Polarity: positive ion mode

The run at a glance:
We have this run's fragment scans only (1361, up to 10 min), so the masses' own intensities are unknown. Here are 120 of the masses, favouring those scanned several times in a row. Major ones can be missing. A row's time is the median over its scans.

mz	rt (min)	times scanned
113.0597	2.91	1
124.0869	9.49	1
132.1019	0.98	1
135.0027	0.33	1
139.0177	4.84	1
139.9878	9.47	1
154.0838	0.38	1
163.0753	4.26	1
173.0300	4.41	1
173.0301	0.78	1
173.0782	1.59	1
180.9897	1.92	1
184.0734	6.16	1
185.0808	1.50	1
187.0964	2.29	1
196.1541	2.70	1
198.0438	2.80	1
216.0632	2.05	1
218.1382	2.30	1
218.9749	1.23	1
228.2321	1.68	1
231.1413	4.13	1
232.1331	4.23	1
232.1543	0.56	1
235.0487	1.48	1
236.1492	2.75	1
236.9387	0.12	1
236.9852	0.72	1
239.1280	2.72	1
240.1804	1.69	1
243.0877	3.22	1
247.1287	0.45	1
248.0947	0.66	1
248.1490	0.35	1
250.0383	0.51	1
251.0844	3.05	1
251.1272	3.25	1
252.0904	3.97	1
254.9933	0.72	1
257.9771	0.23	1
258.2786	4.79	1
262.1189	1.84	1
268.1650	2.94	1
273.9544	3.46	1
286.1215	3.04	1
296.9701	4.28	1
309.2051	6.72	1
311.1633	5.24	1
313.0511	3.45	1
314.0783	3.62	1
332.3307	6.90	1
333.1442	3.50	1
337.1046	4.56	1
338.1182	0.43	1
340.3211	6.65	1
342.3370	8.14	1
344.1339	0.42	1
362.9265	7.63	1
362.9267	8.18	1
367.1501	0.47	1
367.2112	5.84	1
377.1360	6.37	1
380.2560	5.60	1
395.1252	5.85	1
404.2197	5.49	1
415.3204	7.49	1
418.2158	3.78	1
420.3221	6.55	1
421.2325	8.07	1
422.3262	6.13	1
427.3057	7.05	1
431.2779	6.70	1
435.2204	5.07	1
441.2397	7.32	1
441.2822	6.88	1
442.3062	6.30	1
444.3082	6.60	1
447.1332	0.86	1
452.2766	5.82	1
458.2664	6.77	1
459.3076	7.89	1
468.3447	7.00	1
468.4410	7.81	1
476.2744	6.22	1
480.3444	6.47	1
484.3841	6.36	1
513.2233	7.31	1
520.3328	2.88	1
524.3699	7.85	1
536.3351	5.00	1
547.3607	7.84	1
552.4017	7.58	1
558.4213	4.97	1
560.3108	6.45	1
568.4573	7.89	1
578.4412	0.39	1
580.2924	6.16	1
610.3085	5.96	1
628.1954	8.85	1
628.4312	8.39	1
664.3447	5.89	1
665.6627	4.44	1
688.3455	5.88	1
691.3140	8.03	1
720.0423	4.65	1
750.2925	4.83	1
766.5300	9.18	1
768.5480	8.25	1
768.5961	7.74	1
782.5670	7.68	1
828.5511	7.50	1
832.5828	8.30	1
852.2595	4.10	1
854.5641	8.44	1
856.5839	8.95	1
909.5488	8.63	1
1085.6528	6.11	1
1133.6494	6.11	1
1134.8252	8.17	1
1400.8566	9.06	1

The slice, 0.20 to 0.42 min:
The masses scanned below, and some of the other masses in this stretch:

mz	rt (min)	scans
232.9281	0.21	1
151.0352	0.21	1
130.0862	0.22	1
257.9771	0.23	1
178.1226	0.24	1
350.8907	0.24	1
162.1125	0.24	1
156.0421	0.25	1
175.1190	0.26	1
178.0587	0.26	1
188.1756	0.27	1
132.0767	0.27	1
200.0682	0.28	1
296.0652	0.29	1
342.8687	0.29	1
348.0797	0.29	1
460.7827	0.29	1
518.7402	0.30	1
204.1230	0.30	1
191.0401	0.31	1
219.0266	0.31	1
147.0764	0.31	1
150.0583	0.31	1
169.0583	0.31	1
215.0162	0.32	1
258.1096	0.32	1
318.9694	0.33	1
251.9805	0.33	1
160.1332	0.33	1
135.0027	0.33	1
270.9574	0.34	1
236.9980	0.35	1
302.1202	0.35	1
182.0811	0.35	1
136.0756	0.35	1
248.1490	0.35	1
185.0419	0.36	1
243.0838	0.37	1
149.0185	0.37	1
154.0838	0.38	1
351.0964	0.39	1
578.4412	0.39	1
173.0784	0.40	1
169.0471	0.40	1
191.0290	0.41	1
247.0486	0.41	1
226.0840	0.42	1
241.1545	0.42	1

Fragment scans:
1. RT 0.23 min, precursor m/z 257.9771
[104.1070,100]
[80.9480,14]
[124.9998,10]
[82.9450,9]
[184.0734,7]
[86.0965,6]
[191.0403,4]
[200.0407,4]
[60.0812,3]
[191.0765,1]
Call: Reads as inorganic or metal-containing ion. This scan alone may not settle the call.

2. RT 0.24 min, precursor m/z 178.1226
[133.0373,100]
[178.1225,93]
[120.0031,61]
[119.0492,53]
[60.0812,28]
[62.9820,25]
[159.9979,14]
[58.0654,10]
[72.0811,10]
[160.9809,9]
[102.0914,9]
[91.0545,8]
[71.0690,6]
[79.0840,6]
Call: Ion formula probably C11H16NO+. This scan alone may not settle the call.

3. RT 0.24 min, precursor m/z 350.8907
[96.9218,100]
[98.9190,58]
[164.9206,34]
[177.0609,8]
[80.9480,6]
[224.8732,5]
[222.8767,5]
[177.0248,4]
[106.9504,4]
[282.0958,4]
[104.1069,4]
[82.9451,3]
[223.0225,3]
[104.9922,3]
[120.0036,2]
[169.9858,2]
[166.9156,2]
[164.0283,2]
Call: Reads as inorganic or metal-containing ion.

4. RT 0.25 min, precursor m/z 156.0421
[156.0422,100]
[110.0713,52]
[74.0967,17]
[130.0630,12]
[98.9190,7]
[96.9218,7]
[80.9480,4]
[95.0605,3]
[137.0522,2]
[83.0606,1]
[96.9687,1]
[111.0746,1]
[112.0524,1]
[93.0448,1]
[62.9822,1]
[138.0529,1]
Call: Reads as inorganic or metal-containing ion. This scan alone may not settle the call.

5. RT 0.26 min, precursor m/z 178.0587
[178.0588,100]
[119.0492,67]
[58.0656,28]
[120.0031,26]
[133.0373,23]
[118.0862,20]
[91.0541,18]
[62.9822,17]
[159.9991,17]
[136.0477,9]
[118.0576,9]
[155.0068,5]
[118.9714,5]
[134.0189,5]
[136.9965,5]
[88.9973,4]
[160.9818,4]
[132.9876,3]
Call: Ion formula probably C6H9N3NaO2+. This scan alone may not settle the call.

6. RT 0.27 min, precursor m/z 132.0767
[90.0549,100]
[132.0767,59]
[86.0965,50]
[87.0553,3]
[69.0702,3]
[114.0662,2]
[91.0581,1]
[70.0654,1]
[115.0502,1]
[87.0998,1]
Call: [M+H]+ of C4H9N3O2, probably Creatine, CN(CC(=O)O)C(=N)N. Likely class: Carboxylic acids and derivatives.
Possible structures for C4H9N3O2 [M+H]+ (probability): Creatine, CN(CC(=O)O)C(=N)N 0.89 | not listed 0.11

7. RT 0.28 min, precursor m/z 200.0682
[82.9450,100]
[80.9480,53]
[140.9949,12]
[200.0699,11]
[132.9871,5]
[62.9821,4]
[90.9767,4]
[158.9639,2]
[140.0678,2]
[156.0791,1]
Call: Ion formula C7H15KNO3+; adduct and structure open. Another ion of the same compound would help confirm this. Much of the strong signal is not assigned to this ion.

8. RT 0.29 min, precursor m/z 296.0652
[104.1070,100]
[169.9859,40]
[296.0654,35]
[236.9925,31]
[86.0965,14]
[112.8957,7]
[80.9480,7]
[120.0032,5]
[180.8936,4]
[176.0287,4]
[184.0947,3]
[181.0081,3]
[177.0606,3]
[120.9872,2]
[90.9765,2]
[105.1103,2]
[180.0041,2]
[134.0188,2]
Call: [M+K]+ of C8H20NO6P, probably Glycero-3-phosphocholine, C[N+](C)(C)CCOP(=O)([O-])OCC(O)CO.
Possible structures for C8H20NO6P [M+K]+ (probability): Glycero-3-phosphocholine, C[N+](C)(C)CCOP(=O)([O-])OCC(O)CO 0.80 | not listed 0.20

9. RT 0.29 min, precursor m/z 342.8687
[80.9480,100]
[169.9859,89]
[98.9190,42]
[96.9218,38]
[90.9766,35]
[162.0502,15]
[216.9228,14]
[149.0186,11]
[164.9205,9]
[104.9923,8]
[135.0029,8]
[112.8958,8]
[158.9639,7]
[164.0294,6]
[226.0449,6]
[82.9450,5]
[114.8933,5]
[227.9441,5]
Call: Reads as inorganic or metal-containing ion. This scan alone may not settle the call.

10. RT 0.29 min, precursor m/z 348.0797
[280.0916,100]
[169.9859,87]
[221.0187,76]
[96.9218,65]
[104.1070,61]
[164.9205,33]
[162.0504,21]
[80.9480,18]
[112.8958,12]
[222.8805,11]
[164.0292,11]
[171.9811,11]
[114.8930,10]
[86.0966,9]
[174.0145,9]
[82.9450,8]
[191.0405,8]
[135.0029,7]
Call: Low-mass fragments fit 104.1070 C5H14NO+, 86.0966 C5H12N+.

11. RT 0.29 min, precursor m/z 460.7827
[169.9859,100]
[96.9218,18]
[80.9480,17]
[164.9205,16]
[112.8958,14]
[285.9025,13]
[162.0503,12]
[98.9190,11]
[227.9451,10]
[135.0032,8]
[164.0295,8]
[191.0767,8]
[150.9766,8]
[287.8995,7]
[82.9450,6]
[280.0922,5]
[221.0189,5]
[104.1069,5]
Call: Reads as inorganic or metal-containing ion.

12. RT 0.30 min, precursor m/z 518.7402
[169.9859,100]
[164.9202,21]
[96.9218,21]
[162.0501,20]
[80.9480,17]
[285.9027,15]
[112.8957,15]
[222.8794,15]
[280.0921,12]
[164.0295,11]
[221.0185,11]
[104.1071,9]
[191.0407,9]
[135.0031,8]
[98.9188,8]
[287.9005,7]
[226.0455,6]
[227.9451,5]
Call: Reads as inorganic or metal-containing ion.

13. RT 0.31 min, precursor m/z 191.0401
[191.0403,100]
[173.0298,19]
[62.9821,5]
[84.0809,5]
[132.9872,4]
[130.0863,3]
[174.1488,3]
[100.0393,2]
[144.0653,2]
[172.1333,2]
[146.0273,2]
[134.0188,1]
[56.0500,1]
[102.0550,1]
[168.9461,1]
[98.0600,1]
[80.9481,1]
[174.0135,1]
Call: Precursor loses H2O to 173.0298.

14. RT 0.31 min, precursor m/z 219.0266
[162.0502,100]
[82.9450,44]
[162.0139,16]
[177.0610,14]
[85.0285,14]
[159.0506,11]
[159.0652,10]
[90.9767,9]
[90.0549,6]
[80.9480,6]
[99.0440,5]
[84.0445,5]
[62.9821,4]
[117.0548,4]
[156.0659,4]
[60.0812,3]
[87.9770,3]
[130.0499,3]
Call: Ion formula probably C6H12KO6+. Another ion of the same compound would help confirm this. Much of the strong signal is not assigned to this ion.

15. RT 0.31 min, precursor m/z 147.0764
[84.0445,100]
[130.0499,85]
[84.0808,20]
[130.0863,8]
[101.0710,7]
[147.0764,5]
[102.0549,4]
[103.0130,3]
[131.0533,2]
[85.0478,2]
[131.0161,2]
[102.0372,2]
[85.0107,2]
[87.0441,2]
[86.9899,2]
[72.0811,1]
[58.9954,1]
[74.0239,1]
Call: Level 2: Glutamine | C5H10N2O3 | [M+H]+ | C(CC(=N)O)C(N)C(=O)O Isomers are not excluded. Compound class: Carboxylic acids and derivatives.

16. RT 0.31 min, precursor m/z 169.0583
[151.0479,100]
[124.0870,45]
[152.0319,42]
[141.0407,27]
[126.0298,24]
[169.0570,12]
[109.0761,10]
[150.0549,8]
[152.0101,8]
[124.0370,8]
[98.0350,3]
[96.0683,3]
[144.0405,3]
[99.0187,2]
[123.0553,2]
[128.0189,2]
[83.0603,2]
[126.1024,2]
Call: Elutes with scan 15, and the two masses fit one molecule, C5H10N2O3, as [M+H]+ there and [M+Na]+ here. [M+Na]+ of C5H10N2O3, probably Glutamine, NC(=O)CCC(N)C(=O)O. Likely class: Carboxylic acids and derivatives.
Possible structures for C5H10N2O3 [M+Na]+ (probability): Glutamine, NC(=O)CCC(N)C(=O)O 0.81 | not listed 0.19

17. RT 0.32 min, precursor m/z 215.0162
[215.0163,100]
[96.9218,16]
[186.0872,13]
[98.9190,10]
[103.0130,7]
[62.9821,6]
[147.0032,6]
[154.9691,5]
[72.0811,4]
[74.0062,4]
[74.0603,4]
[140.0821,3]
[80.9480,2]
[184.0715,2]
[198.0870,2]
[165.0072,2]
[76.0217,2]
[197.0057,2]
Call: Ion formula probably C6H8NaO7+. This scan alone may not settle the call.

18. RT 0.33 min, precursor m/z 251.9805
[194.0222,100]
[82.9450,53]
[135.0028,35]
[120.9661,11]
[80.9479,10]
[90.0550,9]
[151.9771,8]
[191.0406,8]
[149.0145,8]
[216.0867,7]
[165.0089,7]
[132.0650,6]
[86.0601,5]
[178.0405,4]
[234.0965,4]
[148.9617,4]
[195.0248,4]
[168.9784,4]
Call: No confident match or formula.

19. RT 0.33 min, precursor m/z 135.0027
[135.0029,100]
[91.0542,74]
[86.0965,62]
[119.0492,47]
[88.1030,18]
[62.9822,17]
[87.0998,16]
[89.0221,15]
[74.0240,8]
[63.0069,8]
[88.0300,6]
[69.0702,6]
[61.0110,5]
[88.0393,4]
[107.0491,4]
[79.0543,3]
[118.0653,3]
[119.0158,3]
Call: Not annotated.

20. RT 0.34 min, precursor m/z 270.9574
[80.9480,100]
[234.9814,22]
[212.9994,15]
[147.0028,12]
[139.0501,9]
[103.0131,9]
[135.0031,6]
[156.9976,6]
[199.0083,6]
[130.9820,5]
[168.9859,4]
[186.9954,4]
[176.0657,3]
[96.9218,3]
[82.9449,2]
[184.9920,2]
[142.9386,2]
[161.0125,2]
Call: Reads as inorganic or metal-containing ion.

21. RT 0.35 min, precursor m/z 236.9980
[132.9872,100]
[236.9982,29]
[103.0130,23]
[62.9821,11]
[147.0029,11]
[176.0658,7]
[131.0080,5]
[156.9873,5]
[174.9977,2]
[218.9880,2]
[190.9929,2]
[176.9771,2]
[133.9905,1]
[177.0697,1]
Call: Ranked ion formulas (unconfirmed): C7H10O5PS+, score 0.14.

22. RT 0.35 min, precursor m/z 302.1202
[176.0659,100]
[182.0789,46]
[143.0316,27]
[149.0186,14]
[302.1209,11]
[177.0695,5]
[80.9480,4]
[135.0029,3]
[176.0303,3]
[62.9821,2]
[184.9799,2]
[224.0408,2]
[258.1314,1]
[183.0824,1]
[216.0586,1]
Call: Ion formula probably C11H21NNaO7+.

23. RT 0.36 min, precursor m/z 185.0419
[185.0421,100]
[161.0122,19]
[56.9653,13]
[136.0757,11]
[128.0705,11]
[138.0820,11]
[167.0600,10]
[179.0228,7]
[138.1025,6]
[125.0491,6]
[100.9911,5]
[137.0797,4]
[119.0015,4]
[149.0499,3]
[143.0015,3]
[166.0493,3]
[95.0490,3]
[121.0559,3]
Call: Ion formula probably C6H10NaO5+. This scan alone may not settle the call.

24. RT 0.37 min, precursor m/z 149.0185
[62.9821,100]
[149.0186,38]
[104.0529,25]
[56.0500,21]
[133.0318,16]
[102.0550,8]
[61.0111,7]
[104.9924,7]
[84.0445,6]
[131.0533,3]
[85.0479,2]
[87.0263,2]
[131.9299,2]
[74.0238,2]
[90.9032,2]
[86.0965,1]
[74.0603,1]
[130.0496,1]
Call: Unassigned.

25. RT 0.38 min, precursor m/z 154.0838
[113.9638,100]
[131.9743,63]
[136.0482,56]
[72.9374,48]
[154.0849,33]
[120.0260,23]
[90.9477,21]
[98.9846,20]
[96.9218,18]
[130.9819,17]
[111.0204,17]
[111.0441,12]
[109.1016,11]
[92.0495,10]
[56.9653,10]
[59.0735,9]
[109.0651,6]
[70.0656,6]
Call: Ion formula C6H13NNaO2+; adduct and structure open. Another ion of the same compound would help confirm this.

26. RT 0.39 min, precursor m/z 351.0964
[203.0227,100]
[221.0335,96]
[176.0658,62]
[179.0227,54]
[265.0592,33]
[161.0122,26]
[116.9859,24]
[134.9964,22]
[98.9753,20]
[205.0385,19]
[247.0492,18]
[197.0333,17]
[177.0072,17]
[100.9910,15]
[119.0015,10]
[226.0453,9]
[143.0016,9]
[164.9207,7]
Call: Reads as calcium adduct ion (CaC12H23O9+).

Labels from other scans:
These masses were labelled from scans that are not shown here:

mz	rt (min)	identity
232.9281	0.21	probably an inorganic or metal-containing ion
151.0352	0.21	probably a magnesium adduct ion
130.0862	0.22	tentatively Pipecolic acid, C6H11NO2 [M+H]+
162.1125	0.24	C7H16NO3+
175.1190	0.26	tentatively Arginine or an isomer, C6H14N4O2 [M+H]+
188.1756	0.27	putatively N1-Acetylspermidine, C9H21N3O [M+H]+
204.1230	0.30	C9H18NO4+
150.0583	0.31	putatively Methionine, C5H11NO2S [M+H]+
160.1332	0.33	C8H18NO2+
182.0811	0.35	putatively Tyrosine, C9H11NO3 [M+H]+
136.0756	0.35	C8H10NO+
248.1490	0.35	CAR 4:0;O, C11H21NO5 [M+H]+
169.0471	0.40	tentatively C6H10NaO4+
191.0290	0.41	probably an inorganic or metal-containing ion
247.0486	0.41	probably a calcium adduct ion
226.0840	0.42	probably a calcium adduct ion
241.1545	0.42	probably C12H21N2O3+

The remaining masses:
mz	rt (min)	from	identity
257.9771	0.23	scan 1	probably an inorganic or metal-containing ion
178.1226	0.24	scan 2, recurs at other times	tentatively C11H16NO+ (perhaps background, or a peak's tail)
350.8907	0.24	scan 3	probably an inorganic or metal-containing ion
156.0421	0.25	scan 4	probably an inorganic or metal-containing ion
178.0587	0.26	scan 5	tentatively C6H9N3NaO2+
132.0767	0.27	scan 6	likely Creatine, C4H9N3O2 [M+H]+
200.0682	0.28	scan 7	probably C7H15KNO3+ (the spectrum may be mixed)
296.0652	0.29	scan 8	likely Glycero-3-phosphocholine, C8H20NO6P [M+K]+
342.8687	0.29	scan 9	probably an inorganic or metal-containing ion
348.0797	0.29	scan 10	unassigned
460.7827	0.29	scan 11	probably an inorganic or metal-containing ion
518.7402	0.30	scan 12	probably an inorganic or metal-containing ion
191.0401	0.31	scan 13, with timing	probably [M+2Na-H]+ of the molecule that gives 147.0764 (putatively Glutamine)
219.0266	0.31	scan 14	tentatively C6H12KO6+ (the spectrum may be mixed)
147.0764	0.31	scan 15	putatively Glutamine, C5H10N2O3 [M+H]+
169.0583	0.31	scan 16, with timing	probably [M+Na]+ of the molecule that gives 147.0764 (putatively Glutamine)
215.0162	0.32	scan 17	tentatively C6H8NaO7+
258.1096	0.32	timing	probably [M+H]+ of the molecule that gives 296.0652 (likely Glycero-3-phosphocholine)
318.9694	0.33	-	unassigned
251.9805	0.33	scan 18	unassigned
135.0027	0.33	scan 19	unassigned
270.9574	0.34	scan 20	probably an inorganic or metal-containing ion
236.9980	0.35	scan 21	unassigned
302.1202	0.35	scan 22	tentatively C11H21NNaO7+
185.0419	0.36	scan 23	tentatively C6H10NaO5+
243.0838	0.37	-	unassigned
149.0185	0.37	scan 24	unassigned
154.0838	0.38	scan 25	probably C6H13NNaO2+
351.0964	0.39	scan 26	probably a calcium adduct ion
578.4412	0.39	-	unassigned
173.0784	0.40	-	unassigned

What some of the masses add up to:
- At 0.29 min, 2 masses probably come from one molecule, likely Glycero-3-phosphocholine (C8H20NO6P): 296.0652 [M+K]+ and 258.1096 [M+H]+.
- At 0.31 min, 3 masses probably come from one molecule, putatively Glutamine (C5H10N2O3): 147.0764 [M+H]+, 169.0583 [M+Na]+ and 191.0401 [M+2Na-H]+.